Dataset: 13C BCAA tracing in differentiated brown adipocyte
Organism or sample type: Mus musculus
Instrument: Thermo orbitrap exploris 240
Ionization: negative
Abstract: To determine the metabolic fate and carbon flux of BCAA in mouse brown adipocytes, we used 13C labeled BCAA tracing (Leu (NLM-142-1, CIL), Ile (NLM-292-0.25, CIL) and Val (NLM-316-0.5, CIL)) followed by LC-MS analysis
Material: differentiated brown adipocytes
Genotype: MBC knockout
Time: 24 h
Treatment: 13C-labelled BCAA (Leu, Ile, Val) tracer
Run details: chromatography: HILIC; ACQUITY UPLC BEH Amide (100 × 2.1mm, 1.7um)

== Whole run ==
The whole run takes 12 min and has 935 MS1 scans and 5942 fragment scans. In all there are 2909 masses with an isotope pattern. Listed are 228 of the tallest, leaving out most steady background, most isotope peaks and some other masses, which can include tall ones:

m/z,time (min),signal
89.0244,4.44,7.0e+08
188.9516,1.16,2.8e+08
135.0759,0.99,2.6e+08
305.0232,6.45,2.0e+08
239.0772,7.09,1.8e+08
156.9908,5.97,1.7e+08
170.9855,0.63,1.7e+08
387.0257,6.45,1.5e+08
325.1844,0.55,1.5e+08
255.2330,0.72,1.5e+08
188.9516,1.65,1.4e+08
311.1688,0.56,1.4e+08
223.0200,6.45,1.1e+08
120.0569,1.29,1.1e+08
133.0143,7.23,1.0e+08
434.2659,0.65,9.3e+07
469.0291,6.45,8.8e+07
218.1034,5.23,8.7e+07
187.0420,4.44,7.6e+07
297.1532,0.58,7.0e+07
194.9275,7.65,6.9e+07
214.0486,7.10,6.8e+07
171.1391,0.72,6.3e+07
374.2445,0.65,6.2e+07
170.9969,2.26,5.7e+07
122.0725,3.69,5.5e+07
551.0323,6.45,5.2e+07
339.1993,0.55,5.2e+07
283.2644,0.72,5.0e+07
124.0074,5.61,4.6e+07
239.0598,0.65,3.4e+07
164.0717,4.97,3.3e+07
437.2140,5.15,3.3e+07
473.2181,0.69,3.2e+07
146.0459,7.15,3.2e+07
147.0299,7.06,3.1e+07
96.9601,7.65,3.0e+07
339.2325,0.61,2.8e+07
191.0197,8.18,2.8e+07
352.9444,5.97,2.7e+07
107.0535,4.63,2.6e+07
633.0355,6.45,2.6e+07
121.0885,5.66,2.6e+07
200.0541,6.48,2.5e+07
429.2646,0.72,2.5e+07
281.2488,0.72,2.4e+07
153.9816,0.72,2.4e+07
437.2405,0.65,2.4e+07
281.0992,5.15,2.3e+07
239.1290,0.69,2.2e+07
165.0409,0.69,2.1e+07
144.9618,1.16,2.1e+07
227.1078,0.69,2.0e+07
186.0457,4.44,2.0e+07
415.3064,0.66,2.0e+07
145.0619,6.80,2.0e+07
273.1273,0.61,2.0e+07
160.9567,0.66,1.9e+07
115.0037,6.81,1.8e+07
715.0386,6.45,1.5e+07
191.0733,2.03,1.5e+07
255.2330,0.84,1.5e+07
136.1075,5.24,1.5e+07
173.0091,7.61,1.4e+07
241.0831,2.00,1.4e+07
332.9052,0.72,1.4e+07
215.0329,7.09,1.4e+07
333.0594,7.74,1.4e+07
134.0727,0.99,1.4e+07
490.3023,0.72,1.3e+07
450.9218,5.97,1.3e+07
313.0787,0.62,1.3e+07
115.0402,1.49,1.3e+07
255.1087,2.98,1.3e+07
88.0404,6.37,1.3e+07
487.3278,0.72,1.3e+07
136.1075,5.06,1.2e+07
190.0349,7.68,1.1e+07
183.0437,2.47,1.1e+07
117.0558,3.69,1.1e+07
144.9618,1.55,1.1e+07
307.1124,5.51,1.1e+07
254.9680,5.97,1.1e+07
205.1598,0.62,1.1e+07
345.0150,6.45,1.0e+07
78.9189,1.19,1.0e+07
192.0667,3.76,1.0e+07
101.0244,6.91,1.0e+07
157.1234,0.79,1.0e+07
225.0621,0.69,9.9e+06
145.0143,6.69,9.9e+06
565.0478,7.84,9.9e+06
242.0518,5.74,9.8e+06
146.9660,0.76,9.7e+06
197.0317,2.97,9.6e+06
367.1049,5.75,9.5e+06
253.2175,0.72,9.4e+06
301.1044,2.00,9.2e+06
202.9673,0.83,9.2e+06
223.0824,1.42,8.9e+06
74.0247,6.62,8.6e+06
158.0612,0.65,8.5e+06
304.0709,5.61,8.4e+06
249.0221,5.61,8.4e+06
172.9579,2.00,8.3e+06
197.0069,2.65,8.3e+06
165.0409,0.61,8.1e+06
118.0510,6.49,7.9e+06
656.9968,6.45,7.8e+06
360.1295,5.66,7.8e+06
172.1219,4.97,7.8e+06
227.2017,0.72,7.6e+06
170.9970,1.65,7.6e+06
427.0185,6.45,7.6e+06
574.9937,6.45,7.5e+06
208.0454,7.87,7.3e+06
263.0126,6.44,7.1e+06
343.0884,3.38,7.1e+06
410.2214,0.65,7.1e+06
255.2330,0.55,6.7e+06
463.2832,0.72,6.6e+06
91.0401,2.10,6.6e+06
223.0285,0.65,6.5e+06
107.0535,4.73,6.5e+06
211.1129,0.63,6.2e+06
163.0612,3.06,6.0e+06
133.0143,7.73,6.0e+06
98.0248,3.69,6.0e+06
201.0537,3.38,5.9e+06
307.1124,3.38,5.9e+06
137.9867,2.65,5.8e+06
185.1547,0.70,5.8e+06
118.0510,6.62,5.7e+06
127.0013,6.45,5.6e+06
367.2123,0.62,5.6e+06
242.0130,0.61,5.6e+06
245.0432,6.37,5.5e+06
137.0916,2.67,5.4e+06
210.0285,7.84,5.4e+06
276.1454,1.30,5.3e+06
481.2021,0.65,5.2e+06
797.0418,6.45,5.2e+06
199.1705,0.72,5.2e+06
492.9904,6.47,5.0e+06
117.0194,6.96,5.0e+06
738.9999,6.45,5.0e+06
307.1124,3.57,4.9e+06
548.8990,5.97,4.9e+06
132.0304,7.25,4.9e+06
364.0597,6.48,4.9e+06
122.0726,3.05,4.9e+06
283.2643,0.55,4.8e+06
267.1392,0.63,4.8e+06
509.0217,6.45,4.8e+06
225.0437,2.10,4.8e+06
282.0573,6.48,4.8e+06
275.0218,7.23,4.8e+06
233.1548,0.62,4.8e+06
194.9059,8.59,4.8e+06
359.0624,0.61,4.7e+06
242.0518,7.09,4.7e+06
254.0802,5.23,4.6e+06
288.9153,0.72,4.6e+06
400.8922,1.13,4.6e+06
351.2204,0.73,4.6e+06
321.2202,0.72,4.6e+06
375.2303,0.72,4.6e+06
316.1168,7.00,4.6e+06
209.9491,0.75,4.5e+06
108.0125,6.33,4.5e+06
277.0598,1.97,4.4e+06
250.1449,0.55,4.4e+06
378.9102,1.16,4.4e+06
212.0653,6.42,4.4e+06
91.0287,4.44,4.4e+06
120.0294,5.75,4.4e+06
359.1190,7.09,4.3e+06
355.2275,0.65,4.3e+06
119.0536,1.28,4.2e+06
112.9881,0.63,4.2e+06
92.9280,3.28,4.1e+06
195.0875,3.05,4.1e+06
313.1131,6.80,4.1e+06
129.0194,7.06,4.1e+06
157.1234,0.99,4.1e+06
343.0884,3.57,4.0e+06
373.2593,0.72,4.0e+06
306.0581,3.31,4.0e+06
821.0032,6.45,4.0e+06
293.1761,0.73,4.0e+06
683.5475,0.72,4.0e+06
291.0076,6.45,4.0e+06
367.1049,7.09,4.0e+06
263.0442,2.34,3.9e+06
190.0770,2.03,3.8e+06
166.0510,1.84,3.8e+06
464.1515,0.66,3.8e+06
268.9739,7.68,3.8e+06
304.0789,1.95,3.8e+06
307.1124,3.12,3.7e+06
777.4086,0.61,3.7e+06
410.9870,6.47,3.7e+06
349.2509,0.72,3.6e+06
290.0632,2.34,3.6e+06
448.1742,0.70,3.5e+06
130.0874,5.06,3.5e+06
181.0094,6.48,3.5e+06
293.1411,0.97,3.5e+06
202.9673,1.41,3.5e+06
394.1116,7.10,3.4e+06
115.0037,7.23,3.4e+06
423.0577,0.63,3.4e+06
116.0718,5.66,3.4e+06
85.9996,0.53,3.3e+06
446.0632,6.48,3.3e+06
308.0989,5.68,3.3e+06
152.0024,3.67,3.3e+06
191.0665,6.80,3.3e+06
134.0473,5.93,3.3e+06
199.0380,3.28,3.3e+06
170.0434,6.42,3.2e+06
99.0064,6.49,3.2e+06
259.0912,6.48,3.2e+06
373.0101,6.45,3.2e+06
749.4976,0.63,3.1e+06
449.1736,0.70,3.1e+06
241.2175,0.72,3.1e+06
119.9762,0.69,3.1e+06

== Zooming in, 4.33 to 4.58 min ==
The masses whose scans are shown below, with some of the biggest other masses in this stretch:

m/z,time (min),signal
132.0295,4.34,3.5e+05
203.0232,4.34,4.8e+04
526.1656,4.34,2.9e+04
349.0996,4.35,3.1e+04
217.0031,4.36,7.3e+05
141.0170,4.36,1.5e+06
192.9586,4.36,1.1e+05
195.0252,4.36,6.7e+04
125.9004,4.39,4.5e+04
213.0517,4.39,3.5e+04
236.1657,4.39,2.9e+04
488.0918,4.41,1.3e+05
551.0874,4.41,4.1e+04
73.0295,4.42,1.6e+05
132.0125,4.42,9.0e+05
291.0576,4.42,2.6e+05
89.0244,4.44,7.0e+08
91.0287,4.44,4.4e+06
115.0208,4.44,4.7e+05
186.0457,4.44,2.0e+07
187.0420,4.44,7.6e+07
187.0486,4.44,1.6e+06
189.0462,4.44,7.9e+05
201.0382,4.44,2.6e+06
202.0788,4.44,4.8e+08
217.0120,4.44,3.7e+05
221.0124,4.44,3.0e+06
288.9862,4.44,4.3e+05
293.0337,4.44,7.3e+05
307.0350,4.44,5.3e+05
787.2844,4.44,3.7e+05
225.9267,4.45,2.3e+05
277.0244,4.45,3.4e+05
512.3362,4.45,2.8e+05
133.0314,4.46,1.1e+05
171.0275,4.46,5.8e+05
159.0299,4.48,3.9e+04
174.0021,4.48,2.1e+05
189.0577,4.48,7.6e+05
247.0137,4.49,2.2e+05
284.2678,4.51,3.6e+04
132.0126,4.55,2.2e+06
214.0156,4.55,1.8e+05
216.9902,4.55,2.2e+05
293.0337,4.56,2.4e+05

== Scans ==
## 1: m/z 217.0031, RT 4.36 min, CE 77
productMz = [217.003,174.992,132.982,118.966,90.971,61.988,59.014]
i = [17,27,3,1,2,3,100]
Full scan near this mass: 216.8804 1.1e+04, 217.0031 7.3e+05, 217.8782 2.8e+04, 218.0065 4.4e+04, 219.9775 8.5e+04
Mass differences fit C2H2O to 174.992. By mass alone: 59.014 C2H3O2-.

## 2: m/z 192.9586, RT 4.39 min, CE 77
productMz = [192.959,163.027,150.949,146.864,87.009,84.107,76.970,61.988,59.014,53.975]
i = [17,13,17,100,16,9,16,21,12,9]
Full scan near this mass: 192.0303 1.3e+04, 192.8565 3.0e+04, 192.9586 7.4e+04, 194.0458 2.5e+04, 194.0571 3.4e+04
Reads as inorganic or metal-containing ion. The spectrum may be mixed.

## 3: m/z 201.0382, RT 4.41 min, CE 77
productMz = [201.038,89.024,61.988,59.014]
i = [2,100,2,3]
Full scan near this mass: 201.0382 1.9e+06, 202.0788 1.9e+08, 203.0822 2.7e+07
Likely formula C6H12O6 ([M+Na-2H]-, ion C6H10NaO6-). Another ion of the same compound would help confirm this.
Assigned peaks: m/z 89.024 C3H5O3- | m/z 201.038 precursor

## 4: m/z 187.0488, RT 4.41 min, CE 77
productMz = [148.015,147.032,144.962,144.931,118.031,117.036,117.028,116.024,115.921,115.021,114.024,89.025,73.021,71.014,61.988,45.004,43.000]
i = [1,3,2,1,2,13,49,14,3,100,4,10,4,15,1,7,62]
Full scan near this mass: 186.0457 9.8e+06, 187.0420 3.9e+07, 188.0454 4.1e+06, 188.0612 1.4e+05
By mass alone: 71.014 C3H3O2-. The spectrum may be mixed.

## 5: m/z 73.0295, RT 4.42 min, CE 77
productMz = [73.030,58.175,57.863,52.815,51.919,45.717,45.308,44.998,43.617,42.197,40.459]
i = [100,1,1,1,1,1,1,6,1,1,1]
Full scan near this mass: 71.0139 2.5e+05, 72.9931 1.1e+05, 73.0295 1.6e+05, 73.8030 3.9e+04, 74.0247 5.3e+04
Likely formula C3H6O2 ([M-H]-, ion C3H5O2-).

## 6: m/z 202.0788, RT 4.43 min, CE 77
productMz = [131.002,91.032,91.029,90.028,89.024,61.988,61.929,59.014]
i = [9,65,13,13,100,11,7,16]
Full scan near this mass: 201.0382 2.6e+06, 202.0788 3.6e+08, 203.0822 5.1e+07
Not annotated.

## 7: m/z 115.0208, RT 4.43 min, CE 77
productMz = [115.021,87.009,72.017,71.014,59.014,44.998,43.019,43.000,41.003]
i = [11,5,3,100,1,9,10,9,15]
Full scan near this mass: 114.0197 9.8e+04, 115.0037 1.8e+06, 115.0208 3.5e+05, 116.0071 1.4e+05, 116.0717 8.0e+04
By mass alone: 43.019 C2H3O-, 41.003 C2HO-. The spectrum may be mixed.

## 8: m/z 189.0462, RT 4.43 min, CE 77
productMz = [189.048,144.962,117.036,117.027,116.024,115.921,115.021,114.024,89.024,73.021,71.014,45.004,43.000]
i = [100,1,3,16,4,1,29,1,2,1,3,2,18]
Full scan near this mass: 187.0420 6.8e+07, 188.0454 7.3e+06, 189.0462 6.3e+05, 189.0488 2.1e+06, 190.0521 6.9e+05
Not annotated.

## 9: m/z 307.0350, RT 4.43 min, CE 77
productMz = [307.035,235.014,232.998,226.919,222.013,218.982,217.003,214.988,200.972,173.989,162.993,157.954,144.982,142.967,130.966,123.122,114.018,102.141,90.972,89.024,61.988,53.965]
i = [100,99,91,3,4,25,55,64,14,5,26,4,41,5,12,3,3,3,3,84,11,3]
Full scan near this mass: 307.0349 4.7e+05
Mass differences fit C6H10O5 to 144.982. By mass alone: 89.024 C3H5O3-.

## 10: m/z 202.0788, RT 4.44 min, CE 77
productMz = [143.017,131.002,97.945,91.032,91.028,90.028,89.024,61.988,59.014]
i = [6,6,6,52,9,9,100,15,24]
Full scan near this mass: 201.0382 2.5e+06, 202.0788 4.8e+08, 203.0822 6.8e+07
No confident match or formula.

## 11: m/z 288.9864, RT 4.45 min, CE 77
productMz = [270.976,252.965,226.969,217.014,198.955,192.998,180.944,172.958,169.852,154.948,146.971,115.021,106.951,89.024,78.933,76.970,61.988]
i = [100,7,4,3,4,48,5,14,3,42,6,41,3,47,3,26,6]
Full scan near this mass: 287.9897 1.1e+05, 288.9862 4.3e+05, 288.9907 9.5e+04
Mass differences fit H2O to 270.976. By mass alone: 89.024 C3H5O3-.

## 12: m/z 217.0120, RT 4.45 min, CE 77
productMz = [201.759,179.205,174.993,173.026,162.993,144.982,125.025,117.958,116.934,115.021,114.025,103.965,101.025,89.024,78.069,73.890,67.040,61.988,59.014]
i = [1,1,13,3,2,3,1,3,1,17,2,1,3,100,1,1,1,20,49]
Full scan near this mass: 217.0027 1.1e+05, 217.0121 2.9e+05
Formula candidates: C4H10O8P- 0.78. Under C4H10O8P-: fragment formulas: 89.024 C3H5O3-, 59.014 C2H3O2-.

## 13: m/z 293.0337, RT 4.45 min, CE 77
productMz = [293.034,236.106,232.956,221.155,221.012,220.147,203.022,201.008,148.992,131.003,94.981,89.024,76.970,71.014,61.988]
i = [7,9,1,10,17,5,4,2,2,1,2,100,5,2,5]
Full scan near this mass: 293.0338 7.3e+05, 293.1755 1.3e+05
By mass alone: 89.024 C3H5O3-. Formula candidates: C10H13O8S- 0.41; C13H10ClN2O4- 0.16.

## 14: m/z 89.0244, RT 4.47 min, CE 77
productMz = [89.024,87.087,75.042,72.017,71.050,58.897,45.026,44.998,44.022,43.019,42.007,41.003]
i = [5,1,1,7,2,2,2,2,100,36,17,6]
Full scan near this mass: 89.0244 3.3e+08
Composition C3H5O3-; not identified further. Some main peaks are unassigned, so the spectrum may be mixed.

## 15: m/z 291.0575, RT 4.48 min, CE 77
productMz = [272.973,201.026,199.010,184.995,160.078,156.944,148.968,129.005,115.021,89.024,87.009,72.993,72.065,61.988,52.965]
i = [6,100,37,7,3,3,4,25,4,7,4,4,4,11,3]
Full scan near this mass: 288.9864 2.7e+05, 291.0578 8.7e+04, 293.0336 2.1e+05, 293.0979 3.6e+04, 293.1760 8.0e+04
Mass differences fit C6H10O5 to 129.005. By mass alone: 89.024 C3H5O3-. Formula candidates: C11H16ClN2O3S- 0.08.

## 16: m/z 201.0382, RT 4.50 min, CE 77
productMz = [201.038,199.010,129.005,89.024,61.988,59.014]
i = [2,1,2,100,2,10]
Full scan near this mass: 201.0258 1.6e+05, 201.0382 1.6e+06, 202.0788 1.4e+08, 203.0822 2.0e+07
Likely formula C6H12O6 ([M+Na-2H]-, ion C6H10NaO6-). Another ion of the same compound would help confirm this.
Assigned peaks: m/z 59.014 C2H3O2- | m/z 89.024 C3H5O3- | m/z 201.038 precursor

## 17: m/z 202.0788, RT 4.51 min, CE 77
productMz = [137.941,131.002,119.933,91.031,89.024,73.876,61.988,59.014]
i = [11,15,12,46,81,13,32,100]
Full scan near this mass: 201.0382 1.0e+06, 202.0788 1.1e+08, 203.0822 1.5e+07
No annotation.

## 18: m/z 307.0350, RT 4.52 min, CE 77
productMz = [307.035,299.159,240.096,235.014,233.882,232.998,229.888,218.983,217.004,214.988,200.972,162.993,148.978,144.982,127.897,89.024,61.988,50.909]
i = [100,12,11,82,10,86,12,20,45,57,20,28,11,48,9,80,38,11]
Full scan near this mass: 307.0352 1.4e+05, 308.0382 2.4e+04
Mass differences fit C6H10O5 to 144.982. By mass alone: 89.024 C3H5O3-.

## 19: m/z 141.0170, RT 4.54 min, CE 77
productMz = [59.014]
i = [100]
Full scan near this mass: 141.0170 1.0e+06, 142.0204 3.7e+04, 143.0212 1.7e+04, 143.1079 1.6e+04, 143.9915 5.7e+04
Likely formula C4H8O4 ([M+Na-2H]-, ion C4H6NaO4-). Another ion of the same compound would help confirm this.
Assigned peaks: m/z 59.014 C2H3O2- (C2H3NaO2 lost)

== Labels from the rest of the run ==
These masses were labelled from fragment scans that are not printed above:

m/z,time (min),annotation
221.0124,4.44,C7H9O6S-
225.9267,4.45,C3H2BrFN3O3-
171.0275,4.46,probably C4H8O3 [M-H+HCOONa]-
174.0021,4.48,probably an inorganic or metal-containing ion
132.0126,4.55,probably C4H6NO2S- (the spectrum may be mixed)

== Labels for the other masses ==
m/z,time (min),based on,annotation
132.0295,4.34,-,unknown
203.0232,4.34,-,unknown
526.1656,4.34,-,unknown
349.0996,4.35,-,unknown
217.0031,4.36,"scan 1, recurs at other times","unknown (perhaps background, or a peak's tail)"
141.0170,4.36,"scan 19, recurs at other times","probably C4H8O4 [M+Na-2H]- (perhaps background, or a peak's tail)"
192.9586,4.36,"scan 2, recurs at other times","probably an inorganic or metal-containing ion (perhaps background, or a peak's tail)"
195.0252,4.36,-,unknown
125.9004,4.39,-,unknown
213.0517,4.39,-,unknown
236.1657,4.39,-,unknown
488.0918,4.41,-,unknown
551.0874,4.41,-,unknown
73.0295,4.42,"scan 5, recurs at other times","probably C3H6O2 [M-H]- (perhaps background, or a peak's tail)"
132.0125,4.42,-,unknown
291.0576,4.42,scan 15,unknown
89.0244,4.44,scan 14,probably C3H5O3- (the spectrum may be mixed)
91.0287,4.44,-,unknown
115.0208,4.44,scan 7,unknown
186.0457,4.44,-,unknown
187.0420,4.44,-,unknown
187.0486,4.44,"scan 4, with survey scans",probably an isotope peak of 186.0457
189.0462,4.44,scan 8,unknown
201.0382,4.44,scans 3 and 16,probably C6H12O6 [M+Na-2H]-
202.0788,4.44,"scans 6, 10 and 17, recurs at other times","unknown (perhaps background, or a peak's tail)"
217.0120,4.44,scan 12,unknown
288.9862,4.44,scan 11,unknown
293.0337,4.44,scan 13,unknown
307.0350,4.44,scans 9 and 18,unknown
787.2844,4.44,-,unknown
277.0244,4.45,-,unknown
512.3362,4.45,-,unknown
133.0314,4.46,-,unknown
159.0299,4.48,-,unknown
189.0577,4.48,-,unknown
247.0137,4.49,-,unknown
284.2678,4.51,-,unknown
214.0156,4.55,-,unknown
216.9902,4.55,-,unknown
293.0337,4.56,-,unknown